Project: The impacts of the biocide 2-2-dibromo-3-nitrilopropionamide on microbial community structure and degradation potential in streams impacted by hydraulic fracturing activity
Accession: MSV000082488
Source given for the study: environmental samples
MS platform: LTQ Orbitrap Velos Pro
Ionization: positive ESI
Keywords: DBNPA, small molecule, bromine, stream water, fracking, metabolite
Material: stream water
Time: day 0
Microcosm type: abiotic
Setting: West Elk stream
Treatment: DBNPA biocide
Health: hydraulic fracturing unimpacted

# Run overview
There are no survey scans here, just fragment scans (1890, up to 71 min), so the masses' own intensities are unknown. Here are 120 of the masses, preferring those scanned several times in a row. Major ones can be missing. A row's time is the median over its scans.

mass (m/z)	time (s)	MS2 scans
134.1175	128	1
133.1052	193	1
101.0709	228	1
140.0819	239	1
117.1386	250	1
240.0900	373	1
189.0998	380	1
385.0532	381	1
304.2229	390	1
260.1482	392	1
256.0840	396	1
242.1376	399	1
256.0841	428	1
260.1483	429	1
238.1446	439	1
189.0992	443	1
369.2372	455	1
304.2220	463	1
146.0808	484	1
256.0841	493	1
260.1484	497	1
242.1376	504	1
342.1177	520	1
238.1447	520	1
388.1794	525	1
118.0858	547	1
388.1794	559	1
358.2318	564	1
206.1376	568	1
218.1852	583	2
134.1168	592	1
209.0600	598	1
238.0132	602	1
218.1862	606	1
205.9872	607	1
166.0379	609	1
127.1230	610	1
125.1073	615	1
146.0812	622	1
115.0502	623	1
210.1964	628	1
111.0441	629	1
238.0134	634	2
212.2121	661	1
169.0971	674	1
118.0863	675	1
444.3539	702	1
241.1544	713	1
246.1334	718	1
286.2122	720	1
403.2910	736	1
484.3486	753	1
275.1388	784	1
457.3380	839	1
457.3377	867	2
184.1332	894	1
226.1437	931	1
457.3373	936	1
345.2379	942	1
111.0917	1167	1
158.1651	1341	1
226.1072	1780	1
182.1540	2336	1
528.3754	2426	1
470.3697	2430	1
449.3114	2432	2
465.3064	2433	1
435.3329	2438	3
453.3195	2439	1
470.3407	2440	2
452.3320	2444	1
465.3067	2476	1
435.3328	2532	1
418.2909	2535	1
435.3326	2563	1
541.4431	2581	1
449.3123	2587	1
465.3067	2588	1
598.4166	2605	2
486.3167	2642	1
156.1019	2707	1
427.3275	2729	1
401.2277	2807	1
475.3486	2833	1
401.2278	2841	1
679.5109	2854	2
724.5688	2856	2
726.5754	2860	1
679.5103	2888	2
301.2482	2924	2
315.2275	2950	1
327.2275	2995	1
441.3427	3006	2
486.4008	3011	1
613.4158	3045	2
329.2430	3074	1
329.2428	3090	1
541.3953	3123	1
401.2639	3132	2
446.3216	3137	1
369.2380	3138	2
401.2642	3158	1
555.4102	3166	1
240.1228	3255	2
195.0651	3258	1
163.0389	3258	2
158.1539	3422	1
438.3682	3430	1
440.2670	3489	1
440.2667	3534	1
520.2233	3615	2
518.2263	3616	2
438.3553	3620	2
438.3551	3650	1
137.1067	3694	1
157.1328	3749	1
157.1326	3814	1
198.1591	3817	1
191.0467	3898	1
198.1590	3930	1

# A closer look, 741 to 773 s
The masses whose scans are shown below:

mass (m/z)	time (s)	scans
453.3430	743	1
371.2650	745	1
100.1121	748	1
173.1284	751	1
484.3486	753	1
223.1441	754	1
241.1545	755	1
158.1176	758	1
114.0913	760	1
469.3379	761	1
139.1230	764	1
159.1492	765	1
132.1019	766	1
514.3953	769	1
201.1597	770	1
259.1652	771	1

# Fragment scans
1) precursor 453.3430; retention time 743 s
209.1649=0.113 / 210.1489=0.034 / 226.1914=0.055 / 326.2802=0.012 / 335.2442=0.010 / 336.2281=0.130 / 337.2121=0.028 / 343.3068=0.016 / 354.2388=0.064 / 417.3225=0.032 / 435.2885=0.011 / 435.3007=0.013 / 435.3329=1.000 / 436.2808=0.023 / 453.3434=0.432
Tentatively O=C1CCCCC(=O)NCCCCCCNC(=O)CCCCC(=O)NCCCCCCN1 (C24H44N4O4, [M+H]+). Likely class: Lactams.
Peaks:
  453.3434 C24H45N4O4+ (precursor)
  435.3329 C24H43N4O3+ (H2O lost)
  354.2388 C18H32N3O4+ (C6H13N lost)
  336.2281 C18H30N3O3+ (C6H15NO lost)
  226.1914 C12H24N3O+
  209.1649 C12H21N2O+
Ranked candidates for C24H44N4O4 [M+H]+:
  O=C1CCCCC(=O)NCCCCCCNC(=O)CCCCC(=O)NCCCCCCN1, p=63%
  O=C1CCCCCNC(=O)CCCCCNC(=O)CCCCCNC(=O)CCCCCN1, p=8%
  other, p=29%

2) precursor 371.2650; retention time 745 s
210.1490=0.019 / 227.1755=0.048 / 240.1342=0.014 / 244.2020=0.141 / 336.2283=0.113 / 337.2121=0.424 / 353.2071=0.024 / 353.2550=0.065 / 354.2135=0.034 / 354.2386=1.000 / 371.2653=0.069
Tentatively N'-[6-[(6-amino-6-oxohexanoyl)amino]hexyl]hexanediamide, NC(=O)CCCCC(=O)NCCCCCCNC(=O)CCCCC(N)=O or a related isomer (C18H34N4O4, [M+H]+).
Peaks:
  371.2653 C18H35N4O4+ (precursor)
  354.2386 C18H32N3O4+ (NH3 lost)
  353.2550 C18H33N4O3+ (H2O lost)
  336.2283 C18H30N3O3+ (H2O + NH3 lost)
  244.2020 C12H26N3O2+ (C6H9NO2 lost)
  227.1755 C12H23N2O2+ (C6H12N2O2 lost)
Ranked candidates for C18H34N4O4 [M+H]+:
  N'-[6-[(6-amino-6-oxohexanoyl)amino]hexyl]hexanediamide, NC(=O)CCCCC(=O)NCCCCCCNC(=O)CCCCC(N)=O, p=39%
  other, p=61%

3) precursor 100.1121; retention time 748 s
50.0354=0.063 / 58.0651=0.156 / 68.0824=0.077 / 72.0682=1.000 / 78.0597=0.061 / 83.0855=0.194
Likely formula C6H13N ([M+H]+, ion C6H14N+). Some main peaks are unassigned, so the spectrum may be mixed.

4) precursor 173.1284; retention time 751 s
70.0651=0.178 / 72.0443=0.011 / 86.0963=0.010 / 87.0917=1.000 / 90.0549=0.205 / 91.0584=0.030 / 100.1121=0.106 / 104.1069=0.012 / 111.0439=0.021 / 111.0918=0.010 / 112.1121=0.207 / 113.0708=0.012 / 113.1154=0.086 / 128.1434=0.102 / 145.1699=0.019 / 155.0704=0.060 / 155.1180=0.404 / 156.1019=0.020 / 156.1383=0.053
Likely formula C8H16N2O2 ([M+H]+, ion C8H17N2O2+).
Peaks:
  155.1180 C8H15N2O+ (H2O lost)
  112.1121 C7H14N+ (CH3NO2 lost)
  100.1121 C6H14N+ (C2H3NO2 lost)
  90.0549 C3H8NO2+ (C5H9N lost)
  87.0917 C4H11N2+ (C4H6O2 lost)
  70.0651 C4H8N+ (C4H9NO2 lost)

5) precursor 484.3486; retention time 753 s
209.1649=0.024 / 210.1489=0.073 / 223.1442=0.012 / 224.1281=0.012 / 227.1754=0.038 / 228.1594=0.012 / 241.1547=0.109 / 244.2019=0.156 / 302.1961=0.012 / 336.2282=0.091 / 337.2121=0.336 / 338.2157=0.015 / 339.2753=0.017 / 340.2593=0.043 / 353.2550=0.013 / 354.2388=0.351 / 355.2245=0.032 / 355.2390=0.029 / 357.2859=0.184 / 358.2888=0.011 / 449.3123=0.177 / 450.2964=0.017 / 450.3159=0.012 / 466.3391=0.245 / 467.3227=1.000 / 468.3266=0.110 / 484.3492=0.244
Likely formula C24H45N5O5 ([M+H]+, ion C24H46N5O5+).
Peaks:
  484.3492 C24H46N5O5+ (precursor)
  467.3227 C24H43N4O5+ (NH3 lost)
  466.3391 C24H44N5O4+ (H2O lost)
  449.3123 C24H41N4O4+ (H2O + NH3 lost)
  357.2859 C18H37N4O3+ (C6H9NO2 lost)
  354.2388 C18H32N3O4+ (C6H14N2O lost)
  340.2593 C18H34N3O3+ (C6H12N2O2 lost)
  337.2121 C18H29N2O4+ (C6H17N3O lost)
  336.2282 C18H30N3O3+ (C6H16N2O2 lost)
  244.2019 C12H26N3O2+
  241.1547 C12H21N2O3+
  210.1489 C12H20NO2+

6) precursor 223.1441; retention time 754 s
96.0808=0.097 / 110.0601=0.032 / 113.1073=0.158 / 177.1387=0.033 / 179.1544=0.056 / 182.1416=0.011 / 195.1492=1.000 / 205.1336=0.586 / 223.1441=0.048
Composition C12H19N2O2+; not identified further.
Peaks:
  223.1441 C12H19N2O2+ (precursor)
  205.1336 C12H17N2O+ (H2O lost)
  195.1492 C11H19N2O+ (CO lost)
  179.1544 C11H19N2+ (CO2 lost)
  113.1073 C6H13N2+ (C6H6O2 lost)
  96.0808 C6H10N+ (C6H9NO2 lost)

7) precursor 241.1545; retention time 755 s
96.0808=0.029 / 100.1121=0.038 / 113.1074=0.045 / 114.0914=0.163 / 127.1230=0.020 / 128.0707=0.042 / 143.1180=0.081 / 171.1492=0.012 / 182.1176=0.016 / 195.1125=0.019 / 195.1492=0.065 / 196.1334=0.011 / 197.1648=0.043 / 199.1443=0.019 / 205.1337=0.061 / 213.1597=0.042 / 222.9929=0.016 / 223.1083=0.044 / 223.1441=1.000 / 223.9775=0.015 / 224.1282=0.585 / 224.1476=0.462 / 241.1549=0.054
Likely formula C12H20N2O3 ([M+H]+, ion C12H21N2O3+).
Peaks:
  241.1549 C12H21N2O3+ (precursor)
  224.1282 C12H18NO3+ (NH3 lost)
  223.1441 C12H19N2O2+ (H2O lost)
  213.1597 C11H21N2O2+ (CO lost)
  205.1337 C12H17N2O+ (2 H2O lost)
  197.1648 C11H21N2O+ (CO2 lost)
  195.1492 C11H19N2O+ (CH2O2 lost)
  143.1180 C7H15N2O+ (C5H6O2 lost)
  128.0707 C6H10NO2+ (C6H11NO lost)
  114.0914 C6H12NO+ (C6H9NO2 lost)
  113.1074 C6H13N2+ (C6H8O3 lost)

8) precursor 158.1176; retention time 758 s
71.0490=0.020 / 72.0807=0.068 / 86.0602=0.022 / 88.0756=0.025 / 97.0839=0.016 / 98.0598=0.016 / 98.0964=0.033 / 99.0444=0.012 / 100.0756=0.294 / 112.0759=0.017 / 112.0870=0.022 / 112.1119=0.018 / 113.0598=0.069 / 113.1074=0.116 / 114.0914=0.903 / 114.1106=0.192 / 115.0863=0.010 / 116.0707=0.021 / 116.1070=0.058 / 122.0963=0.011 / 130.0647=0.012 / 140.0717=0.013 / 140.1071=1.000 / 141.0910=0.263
Likely formula C8H15NO2 ([M+H]+, ion C8H16NO2+).
Peaks:
  141.0910 C8H13O2+ (NH3 lost)
  140.1071 C8H14NO+ (H2O lost)
  116.1070 C6H14NO+ (C2H2O lost)
  114.0914 C6H12NO+ (C2H4O lost)
  113.0598 C6H9O2+ (C2H7N lost)
  100.0756 C5H10NO+ (C3H6O lost)
  72.0807 C4H10N+ (C4H6O2 lost)

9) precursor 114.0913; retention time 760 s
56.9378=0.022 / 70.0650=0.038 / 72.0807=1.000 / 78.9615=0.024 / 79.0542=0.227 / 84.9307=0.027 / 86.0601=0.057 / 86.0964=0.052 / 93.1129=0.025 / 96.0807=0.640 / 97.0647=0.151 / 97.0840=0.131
Composition C6H12NO+; not identified further.
Peaks:
  97.0647 C6H9O+ (NH3 lost)
  96.0807 C6H10N+ (H2O lost)
  86.0964 C5H12N+ (CO lost)
  86.0601 C4H8NO+ (C2H4 lost)
  79.0542 C6H7+ (H2O + NH3 lost)
  72.0807 C4H10N+ (C2H2O lost)

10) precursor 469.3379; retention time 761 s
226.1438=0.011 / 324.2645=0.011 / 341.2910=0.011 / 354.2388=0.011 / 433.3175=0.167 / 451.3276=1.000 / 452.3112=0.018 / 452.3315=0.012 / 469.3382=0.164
Likely formula C24H44N4O5 ([M+H]+, ion C24H45N4O5+). Likely class: Lactams.
Peaks:
  469.3382 C24H45N4O5+ (precursor)
  451.3276 C24H43N4O4+ (H2O lost)
  433.3175 C24H41N4O3+ (2 H2O lost)

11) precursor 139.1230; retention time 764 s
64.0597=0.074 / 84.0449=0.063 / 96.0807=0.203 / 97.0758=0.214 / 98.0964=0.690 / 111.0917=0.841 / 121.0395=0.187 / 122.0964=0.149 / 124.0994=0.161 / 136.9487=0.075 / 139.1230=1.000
Composition C8H15N2+; not identified further.
Peaks:
  139.1230 C8H15N2+ (precursor)
  122.0964 C8H12N+ (NH3 lost)
  111.0917 C6H11N2+ (C2H4 lost)
  98.0964 C6H12N+ (C2H3N lost)
  97.0758 C5H9N2+ (C3H6 lost)
  96.0807 C6H10N+ (C2H5N lost)

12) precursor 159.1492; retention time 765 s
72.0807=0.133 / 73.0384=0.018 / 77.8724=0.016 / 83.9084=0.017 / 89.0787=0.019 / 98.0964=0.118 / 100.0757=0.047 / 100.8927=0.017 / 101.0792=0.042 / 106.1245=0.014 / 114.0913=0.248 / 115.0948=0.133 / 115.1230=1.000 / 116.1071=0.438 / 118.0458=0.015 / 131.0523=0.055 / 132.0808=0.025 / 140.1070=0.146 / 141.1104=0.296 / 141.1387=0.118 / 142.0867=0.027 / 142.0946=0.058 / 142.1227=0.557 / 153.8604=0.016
Likely formula C8H18N2O ([M+H]+, ion C8H19N2O+).
Peaks:
  142.1227 C8H16NO+ (NH3 lost)
  141.1387 C8H17N2+ (H2O lost)
  116.1071 C6H14NO+ (C2H5N lost)
  115.1230 C6H15N2+ (C2H4O lost)
  114.0913 C6H12NO+ (C2H7N lost)
  100.0757 C5H10NO+ (C3H9N lost)
  98.0964 C6H12N+ (C2H7NO lost)
  72.0807 C4H10N+ (C4H9NO lost)

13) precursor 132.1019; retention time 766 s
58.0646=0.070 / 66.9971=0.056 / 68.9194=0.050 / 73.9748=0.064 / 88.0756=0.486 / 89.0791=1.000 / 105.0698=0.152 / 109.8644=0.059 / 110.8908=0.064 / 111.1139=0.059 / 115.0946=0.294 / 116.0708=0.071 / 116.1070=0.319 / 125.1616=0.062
Likely formula C6H13NO2 ([M+H]+, ion C6H14NO2+). Some main peaks are unassigned, so the spectrum may be mixed.

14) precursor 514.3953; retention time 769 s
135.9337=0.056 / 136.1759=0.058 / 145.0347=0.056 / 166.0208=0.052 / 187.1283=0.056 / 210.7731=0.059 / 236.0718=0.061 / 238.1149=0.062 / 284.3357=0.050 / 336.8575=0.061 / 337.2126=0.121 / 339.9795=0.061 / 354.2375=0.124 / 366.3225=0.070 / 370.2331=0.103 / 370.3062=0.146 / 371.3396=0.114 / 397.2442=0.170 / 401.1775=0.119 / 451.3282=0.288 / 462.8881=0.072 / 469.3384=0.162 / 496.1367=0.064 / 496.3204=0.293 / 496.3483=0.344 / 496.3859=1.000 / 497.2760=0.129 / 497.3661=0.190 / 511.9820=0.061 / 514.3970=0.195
Best ion formula, uncertain: C26H52N5O5+.
Peaks:
  514.3970 C26H52N5O5+ (precursor)
  496.3859 C26H50N5O4+ (H2O lost)
  469.3384 C24H45N4O5+ (C2H7N lost)
  451.3282 C24H43N4O4+
  370.3062 C20H40N3O3+ (C6H12N2O2 lost)
  370.2331 C18H32N3O5+ (C8H20N2 lost)
  366.3225 C20H40N5O+ (C6H12O4 lost)
  354.2375 C18H32N3O4+ (C8H20N2O lost)
  238.1149 C6H16N5O5+
  236.0718 C15H10NO2+

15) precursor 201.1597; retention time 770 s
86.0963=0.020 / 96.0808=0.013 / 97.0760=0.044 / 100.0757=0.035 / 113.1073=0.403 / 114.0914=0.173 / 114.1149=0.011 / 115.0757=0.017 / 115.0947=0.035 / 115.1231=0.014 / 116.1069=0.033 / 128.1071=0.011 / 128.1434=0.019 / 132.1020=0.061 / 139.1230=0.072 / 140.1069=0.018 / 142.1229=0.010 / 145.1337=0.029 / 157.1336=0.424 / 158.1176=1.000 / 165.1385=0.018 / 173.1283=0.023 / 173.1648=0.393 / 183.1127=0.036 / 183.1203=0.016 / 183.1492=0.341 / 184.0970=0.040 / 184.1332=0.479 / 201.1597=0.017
Likely formula C10H20N2O2 ([M+H]+, ion C10H21N2O2+).
Peaks:
  201.1597 C10H21N2O2+ (precursor)
  184.1332 C10H18NO2+ (NH3 lost)
  183.1492 C10H19N2O+ (H2O lost)
  173.1648 C9H21N2O+ (CO lost)
  158.1176 C8H16NO2+ (C2H5N lost)
  157.1336 C8H17N2O+ (C2H4O lost)
  139.1230 C8H15N2+ (C2H6O2 lost)
  132.1020 C6H14NO2+ (C4H7N lost)
  114.0914 C6H12NO+ (C4H9NO lost)
  113.1073 C6H13N2+ (C4H8O2 lost)
  97.0760 C5H9N2+ (C5H12O2 lost)

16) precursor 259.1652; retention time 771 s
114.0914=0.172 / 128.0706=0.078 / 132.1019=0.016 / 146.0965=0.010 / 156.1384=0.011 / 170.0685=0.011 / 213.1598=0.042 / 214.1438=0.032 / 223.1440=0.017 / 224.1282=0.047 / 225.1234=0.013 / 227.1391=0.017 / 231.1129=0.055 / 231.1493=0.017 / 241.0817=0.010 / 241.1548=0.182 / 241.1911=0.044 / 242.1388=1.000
Likely formula C12H22N2O4 ([M+H]+, ion C12H23N2O4+).
Peaks:
  242.1388 C12H20NO4+ (NH3 lost)
  241.1548 C12H21N2O3+ (H2O lost)
  224.1282 C12H18NO3+ (H2O + NH3 lost)
  213.1598 C11H21N2O2+ (CH2O2 lost)
  128.0706 C6H10NO2+ (C6H13NO2 lost)
  114.0914 C6H12NO+ (C6H11NO3 lost)
Ranked candidates for C12H22N2O4 [M+H]+:
  NC(=O)CCCCC(=O)NCCCCCC(=O)O (in silico), p=12%
  other, p=88%

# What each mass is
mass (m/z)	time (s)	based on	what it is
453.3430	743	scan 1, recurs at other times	tentatively O=C1CCCCC(=O)NCCCCCCNC(=O)CCCCC(=O)NCCCCCCN1, C24H44N4O4 [M+H]+, usually a lab contaminant (perhaps background, or a peak's tail)
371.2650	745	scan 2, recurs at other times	tentatively N'-[6-[(6-amino-6-oxohexanoyl)amino]hexyl]hexanediamide or an isomer, C18H34N4O4 [M+H]+, usually a lab contaminant (perhaps background, or a peak's tail)
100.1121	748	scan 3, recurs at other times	probably C6H13N [M+H]+ (the spectrum may be mixed) (perhaps background, or a peak's tail)
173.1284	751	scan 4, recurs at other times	probably C8H16N2O2 [M+H]+ (perhaps background, or a peak's tail)
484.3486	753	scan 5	probably C24H45N5O5 [M+H]+
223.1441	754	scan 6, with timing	probably [M+H-H2O]+ of the molecule that gives 241.1545 (C12H20N2O3)
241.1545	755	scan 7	probably C12H20N2O3 [M+H]+
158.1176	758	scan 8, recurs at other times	probably C8H15NO2 [M+H]+ (perhaps background, or a peak's tail)
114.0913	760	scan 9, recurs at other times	C6H12NO+ (perhaps background, or a peak's tail)
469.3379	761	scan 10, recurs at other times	probably C24H44N4O5 [M+H]+ (perhaps background, or a peak's tail)
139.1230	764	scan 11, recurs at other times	C8H15N2+ (perhaps background, or a peak's tail)
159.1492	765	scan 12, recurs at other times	probably C8H18N2O [M+H]+ (perhaps background, or a peak's tail)
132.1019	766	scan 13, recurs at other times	probably C6H13NO2 [M+H]+ (the spectrum may be mixed) (perhaps background, or a peak's tail)
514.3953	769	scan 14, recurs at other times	tentatively C26H52N5O5+ (perhaps background, or a peak's tail)
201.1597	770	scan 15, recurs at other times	probably C10H20N2O2 [M+H]+ (perhaps background, or a peak's tail)
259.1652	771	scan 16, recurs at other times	probably C12H22N2O4 [M+H]+ (perhaps background, or a peak's tail)

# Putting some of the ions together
- At 755 s, 2 masses probably come from one molecule, C12H20N2O3: 241.1545 [M+H]+ and 223.1441 [M+H-H2O]+.